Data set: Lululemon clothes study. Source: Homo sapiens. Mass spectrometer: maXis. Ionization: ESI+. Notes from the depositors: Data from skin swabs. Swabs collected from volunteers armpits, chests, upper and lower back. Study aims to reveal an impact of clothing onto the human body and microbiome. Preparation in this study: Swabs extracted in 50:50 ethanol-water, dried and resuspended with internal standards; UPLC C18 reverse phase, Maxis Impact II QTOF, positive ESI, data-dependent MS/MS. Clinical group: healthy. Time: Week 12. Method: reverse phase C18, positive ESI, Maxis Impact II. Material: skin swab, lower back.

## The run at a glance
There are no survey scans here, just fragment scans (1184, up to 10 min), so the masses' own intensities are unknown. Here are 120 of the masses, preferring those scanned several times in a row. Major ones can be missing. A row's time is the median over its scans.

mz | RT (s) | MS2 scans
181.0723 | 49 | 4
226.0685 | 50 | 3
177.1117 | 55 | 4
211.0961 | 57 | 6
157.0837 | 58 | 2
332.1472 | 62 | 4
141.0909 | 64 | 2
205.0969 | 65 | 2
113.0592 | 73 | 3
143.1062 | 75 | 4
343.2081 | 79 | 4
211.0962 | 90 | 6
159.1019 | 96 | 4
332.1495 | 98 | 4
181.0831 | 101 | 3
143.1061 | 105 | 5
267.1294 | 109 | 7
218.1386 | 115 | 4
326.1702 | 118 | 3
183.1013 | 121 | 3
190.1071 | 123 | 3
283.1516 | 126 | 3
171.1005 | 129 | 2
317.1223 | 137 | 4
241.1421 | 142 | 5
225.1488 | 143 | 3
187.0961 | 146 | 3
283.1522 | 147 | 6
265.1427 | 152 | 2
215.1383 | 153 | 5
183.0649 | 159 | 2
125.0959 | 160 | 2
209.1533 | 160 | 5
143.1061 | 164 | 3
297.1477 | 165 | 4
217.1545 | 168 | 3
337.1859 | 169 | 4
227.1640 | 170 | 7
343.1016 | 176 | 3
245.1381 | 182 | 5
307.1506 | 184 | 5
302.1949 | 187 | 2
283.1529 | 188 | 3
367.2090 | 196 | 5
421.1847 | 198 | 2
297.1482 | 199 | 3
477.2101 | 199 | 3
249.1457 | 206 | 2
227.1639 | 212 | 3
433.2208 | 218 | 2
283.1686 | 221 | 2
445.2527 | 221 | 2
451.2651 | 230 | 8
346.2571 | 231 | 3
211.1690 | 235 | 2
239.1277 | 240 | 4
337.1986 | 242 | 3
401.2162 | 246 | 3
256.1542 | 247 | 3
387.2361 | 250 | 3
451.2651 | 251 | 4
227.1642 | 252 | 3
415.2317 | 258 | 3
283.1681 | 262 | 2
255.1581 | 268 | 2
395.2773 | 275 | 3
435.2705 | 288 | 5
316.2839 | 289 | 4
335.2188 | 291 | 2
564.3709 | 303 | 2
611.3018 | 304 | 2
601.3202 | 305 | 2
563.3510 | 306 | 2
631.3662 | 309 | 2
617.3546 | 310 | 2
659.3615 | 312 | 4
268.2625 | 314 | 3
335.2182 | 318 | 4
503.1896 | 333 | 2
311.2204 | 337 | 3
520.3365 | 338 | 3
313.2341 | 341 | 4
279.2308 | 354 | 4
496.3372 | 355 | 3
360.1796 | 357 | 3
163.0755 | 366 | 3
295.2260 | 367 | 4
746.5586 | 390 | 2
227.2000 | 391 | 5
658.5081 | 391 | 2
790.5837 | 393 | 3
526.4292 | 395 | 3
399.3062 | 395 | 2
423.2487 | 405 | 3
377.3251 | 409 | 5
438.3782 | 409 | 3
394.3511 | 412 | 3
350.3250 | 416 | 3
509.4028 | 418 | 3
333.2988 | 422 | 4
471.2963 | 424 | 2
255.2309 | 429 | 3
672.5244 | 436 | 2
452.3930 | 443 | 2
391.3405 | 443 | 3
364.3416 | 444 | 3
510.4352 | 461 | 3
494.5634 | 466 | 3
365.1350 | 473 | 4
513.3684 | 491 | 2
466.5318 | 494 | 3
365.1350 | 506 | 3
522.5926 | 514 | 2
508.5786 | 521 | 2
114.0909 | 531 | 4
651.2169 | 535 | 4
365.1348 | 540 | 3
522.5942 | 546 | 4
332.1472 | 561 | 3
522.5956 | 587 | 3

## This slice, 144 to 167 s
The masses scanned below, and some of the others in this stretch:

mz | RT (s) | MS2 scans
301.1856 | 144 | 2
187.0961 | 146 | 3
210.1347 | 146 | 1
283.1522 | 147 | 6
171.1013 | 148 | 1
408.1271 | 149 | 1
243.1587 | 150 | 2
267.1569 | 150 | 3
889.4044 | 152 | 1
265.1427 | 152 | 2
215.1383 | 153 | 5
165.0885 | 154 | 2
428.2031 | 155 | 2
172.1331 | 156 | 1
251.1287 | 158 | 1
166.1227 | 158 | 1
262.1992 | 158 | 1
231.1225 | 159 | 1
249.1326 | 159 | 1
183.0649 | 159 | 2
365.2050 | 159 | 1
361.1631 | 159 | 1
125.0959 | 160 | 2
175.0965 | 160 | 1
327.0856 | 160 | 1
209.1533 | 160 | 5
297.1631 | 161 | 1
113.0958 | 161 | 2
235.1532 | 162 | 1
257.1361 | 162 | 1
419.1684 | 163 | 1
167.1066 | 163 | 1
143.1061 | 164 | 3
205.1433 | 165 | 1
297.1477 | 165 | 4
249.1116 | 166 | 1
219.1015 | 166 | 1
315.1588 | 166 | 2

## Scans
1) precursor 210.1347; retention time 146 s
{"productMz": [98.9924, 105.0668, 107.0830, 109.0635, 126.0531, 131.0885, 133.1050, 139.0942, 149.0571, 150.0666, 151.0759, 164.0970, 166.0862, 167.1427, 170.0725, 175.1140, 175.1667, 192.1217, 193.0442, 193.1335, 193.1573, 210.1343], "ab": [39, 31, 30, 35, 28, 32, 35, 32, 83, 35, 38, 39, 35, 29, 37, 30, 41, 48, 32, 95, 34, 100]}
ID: [M+H]+ of C9H15N5O; best candidate, uncertain: minoxidil, N=c1nc(N2CCCCC2)cc(N)n1O.

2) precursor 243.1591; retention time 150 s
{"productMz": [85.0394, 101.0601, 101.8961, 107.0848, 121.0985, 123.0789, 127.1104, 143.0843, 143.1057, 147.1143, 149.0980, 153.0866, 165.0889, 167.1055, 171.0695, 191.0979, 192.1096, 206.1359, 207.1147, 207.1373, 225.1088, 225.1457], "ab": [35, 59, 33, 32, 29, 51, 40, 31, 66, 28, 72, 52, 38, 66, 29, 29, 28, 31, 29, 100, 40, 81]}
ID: Best ion formula, uncertain: C13H23O4+.

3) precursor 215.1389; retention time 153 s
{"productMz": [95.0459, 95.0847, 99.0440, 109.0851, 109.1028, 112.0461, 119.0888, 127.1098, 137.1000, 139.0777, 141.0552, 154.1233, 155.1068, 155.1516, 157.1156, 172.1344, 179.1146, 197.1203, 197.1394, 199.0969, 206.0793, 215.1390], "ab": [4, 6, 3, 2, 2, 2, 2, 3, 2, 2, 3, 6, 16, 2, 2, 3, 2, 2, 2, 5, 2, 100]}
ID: Best ion formula, uncertain: C10H19N2O3+. Confidence 0.66.
Peak assignments: 215.1390 C10H19N2O3+ precursor; 172.1344 C9H18NO2+ (HNCO lost); 155.1068 C9H15O2+ (CH4N2O lost); 154.1233 C9H16NO+ (CH3NO2 lost); 141.0552 C7H9O3+ (C3H10N2 lost); 109.1028 C8H13+ (C2H6N2O3 lost); 99.0440 C5H7O2+ (C5H12N2O lost); 95.0847 C7H11+ (C3H8N2O3 lost)
Possible structures for C10H18N2O3 [M+H]+ (probability): Dethiobiotin, CC1NC(=O)NC1CCCCCC(=O)O, p=24%; 6-(2-oxo-1,3-diazinan-4-yl)hexanoic acid, O=C(O)CCCCCC1CCNC(=O)N1, p=5%; not listed, p=71%

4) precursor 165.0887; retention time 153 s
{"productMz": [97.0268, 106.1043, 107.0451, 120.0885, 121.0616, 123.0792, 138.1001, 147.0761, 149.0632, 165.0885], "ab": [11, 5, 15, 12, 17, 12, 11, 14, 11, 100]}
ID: [M+Na]+ of C8H14O2; a weak lead is gamma-Octanolactone, CCCCC1CCC(=O)O1 or something close to it. This scan alone may not settle the call. Confidence 0.58.
Peak assignments: 165.0885 C8H14NaO2+ precursor; 123.0792 C6H12NaO+ (C2H2O lost); 121.0616 C6H10NaO+ (C2H4O lost); 107.0451 C5H8NaO+ (C3H6O lost); 97.0268 C3H6NaO2+ (C5H8 lost)
Possible structures for C8H14O2 [M+Na]+ (probability): gamma-Octanolactone, CCCCC1CCC(=O)O1, p=35%; 3,5,6-trimethyloxan-2-one, CC1CC(C)C(C)OC1=O, p=3%; not listed, p=62%

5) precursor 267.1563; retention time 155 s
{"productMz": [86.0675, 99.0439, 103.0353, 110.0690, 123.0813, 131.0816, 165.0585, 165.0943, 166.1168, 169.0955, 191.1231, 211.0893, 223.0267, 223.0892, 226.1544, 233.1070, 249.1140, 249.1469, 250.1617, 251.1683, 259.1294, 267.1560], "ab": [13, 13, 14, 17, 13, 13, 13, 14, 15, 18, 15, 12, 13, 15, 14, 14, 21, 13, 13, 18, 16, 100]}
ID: Best ion formula, uncertain: C15H23O4+. This scan alone may not settle the call. Some main peaks are unassigned, so the spectrum may be mixed.

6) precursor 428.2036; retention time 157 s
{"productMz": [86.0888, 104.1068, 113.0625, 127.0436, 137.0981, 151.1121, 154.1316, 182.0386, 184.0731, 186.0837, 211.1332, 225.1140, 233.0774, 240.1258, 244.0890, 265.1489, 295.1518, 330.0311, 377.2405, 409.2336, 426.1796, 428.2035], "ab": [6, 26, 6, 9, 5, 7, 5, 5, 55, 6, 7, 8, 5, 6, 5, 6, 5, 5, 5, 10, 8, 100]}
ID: A weak lead: LPC 9:1;O2, C17H34NO9P, [M+H]+. This scan alone may not settle the call. Confidence 0.68.
Peak assignments: 428.2035 C17H35NO9P+ precursor; 295.1518 C16H23O5+; 233.0774 C6H18O7P+ (C11H17NO2 lost); 225.1140 C12H17O4+; 211.1332 C12H19O3+; 184.0731 C5H15NO4P+; 151.1121 C10H15O+; 104.1068 C5H14NO+

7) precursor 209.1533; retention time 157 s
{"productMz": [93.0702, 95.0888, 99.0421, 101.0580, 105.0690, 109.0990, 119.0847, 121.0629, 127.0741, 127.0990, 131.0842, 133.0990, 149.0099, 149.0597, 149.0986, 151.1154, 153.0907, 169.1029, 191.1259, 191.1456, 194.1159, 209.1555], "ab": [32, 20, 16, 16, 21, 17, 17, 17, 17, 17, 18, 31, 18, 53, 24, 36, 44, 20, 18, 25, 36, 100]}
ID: Best ion formula, uncertain: C13H21O2+.

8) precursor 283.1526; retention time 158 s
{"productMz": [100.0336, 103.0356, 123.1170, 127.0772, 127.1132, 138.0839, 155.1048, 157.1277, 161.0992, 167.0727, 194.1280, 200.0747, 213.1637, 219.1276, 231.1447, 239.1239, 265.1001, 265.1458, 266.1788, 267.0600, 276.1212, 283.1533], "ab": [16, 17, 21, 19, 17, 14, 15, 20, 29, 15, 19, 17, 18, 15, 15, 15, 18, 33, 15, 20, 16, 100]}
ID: Best ion formula, uncertain: C15H23O5+. This scan alone may not settle the call. Some main peaks are unassigned, so the spectrum may be mixed.

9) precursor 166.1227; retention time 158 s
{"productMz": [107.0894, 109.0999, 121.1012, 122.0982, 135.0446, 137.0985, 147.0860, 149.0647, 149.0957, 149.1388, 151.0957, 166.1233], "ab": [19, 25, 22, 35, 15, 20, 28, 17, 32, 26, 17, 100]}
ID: The ion is C10H16NO+.

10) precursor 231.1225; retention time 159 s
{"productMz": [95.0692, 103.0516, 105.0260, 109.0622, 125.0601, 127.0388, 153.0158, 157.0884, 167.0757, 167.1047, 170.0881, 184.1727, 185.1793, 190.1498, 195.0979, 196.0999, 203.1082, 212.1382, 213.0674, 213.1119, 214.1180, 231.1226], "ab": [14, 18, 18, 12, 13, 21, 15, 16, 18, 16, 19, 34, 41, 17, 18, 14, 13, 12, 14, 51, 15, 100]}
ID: Best ion formula, uncertain: C11H19O5+. This scan alone may not settle the call. Some main peaks are unassigned, so the spectrum may be mixed.

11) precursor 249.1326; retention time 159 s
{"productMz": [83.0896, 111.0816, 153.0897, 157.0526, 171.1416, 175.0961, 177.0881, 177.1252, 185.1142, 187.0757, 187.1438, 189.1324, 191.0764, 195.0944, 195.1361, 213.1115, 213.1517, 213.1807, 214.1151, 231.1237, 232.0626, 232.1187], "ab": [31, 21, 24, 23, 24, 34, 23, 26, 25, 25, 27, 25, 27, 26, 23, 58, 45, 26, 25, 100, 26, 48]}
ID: The ion is C11H21O6+. This scan alone may not settle the call. Some main peaks are unassigned, so the spectrum may be mixed.

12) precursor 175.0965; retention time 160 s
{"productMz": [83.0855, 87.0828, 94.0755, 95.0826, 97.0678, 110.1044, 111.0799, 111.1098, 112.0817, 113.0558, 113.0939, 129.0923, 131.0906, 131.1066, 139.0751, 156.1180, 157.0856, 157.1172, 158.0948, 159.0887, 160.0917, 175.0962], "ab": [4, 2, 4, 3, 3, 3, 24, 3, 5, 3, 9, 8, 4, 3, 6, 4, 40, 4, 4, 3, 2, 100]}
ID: Ion C8H15O4+, likely [M+H]+ of C8H14O4; structure open. Confidence 0.80.
Peak assignments: 175.0962 C8H15O4+ precursor; 157.0856 C8H13O3+ (H2O lost); 139.0751 C8H11O2+ (2 H2O lost); 131.1066 C7H15O2+ (CO2 lost); 129.0923 C7H13O2+ (CH2O2 lost); 111.0799 C7H11O+ (CH2O2 + H2O lost); 83.0855 C6H11+ (C2H4O4 lost)
Possible structures for C8H14O4 [M+H]+ (probability): methyl (2R,6R)-2-hydroxy-6-methyloxane-2-carboxylate, COC(=O)C1(O)CCCC(C)O1, p=11%; not listed, p=89%

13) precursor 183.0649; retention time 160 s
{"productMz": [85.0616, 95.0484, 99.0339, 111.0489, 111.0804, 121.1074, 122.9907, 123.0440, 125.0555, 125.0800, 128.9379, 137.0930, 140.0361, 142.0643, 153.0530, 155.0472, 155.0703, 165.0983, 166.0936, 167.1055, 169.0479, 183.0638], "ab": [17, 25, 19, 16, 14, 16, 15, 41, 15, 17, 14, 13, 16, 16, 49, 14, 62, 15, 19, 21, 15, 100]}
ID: Ion C9H11O4+, likely [M+H]+ of C9H10O4; structure open.

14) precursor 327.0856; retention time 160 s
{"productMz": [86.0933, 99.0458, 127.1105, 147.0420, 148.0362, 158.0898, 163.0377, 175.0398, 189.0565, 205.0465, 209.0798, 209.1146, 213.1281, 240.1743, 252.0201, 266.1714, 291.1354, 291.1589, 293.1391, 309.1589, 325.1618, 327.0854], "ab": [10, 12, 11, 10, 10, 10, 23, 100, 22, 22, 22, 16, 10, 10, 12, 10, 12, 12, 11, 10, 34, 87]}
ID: Best ion formula, uncertain: C18H15O6+. This scan alone may not settle the call.

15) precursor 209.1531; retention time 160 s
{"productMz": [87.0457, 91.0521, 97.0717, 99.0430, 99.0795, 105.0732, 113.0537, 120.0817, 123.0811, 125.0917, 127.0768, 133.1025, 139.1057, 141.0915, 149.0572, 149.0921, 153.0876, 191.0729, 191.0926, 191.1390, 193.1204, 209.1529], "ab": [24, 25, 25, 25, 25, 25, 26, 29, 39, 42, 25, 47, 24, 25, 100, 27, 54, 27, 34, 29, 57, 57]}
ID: Losses from the precursor: C5H8 to 141.0915. Low-mass fragments fit 87.0457 C4H7O2+.

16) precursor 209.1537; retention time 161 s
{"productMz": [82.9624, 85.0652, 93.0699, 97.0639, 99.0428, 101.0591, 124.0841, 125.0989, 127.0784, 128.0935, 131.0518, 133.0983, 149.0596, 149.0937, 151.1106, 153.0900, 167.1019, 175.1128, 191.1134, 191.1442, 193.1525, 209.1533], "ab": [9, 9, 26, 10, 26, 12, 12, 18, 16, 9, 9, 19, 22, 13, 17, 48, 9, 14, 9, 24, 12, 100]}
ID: The ion is C13H21O2+.

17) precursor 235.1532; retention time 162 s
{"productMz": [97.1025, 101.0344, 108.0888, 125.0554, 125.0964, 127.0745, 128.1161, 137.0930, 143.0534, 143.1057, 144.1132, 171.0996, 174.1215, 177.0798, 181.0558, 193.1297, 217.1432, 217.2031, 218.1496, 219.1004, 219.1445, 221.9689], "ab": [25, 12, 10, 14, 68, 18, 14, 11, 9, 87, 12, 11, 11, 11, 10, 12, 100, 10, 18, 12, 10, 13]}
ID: Best ion formula, uncertain: C11H23O5+. Confidence 0.54.
Peak assignments: 217.1432 C11H21O4+ (H2O lost); 143.1057 C8H15O2+ (C3H8O3 lost); 127.0745 C7H11O2+; 125.0964 C8H13O+; 97.1025 C7H13+ (C4H10O5 lost)

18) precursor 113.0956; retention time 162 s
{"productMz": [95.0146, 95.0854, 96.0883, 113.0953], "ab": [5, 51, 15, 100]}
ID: Ion C7H13O+, likely [M+H]+ of C7H12O; structure open. Confidence 0.84.
Peak assignments: 113.0953 C7H13O+ precursor; 95.0854 C7H11+ (H2O lost)
Possible structures for C7H12O [M+H]+ (probability): 2-methylcyclohexanone, CC1CCCCC1=O, p=16%; 5-Methyl-5-hexen-2-one, C=C(C)CCC(C)=O, p=6%; 2,2-dimethyl-5-methylideneoxolane, C=C1CCC(C)(C)O1, p=4%; not listed, p=74%

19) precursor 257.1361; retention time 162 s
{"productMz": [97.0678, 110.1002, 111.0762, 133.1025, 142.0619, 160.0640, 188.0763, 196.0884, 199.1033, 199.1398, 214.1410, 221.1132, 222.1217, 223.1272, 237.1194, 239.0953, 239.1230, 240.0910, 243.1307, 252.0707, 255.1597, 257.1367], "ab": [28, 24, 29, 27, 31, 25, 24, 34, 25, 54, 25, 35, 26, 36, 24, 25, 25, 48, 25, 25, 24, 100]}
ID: The ion is C11H22NaO5+. This ion alone may not settle the call. Some main peaks are unassigned, so the spectrum may be mixed.

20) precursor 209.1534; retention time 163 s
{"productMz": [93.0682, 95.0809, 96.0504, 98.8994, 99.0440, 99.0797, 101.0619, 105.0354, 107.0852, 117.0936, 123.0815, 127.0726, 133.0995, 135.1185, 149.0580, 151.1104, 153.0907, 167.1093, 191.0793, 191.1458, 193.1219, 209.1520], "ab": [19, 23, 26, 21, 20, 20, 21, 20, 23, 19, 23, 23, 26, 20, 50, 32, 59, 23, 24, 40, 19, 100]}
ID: The ion is C13H21O2+.

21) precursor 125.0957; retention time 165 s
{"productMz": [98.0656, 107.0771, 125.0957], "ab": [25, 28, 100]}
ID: Best ion formula, uncertain: C8H13O+. This scan alone may not settle the call.

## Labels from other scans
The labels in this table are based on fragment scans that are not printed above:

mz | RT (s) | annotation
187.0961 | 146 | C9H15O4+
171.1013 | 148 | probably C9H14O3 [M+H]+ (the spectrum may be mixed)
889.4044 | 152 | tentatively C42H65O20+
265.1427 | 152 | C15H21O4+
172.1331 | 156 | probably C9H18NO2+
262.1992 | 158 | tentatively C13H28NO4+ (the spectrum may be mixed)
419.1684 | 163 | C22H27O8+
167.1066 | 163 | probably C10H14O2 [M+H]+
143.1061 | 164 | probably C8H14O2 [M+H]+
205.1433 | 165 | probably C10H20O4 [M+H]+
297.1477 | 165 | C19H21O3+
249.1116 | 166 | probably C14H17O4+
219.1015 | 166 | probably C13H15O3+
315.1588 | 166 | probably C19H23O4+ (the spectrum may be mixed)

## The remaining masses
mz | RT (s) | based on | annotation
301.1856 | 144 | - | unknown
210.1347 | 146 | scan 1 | tentatively minoxidil, C9H15N5O [M+H]+
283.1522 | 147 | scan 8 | tentatively C15H23O5+ (the spectrum may be mixed)
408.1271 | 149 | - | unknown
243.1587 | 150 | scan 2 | tentatively C13H23O4+
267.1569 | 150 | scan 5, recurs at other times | tentatively C15H23O4+ (the spectrum may be mixed) (perhaps background, or a peak's tail)
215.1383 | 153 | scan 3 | tentatively C10H19N2O3+
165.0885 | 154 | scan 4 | tentatively gamma-Octanolactone or an isomer, C8H14O2 [M+Na]+
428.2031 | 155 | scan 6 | tentatively LPC 9:1;O2, C17H34NO9P [M+H]+
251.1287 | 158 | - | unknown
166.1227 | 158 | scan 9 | probably C10H16NO+
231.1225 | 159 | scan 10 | tentatively C11H19O5+ (the spectrum may be mixed)
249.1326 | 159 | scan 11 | probably C11H21O6+ (the spectrum may be mixed)
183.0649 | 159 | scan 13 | probably C9H10O4 [M+H]+
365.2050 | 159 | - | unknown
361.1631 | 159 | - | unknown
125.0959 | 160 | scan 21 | tentatively C8H13O+
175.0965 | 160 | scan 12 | probably C8H14O4 [M+H]+
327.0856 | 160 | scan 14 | tentatively C18H15O6+
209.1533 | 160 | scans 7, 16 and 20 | tentatively C13H21O2+
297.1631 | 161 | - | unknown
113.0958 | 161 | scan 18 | probably C7H12O [M+H]+
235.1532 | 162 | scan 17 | tentatively C11H23O5+
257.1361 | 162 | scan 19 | probably C11H22NaO5+ (the spectrum may be mixed)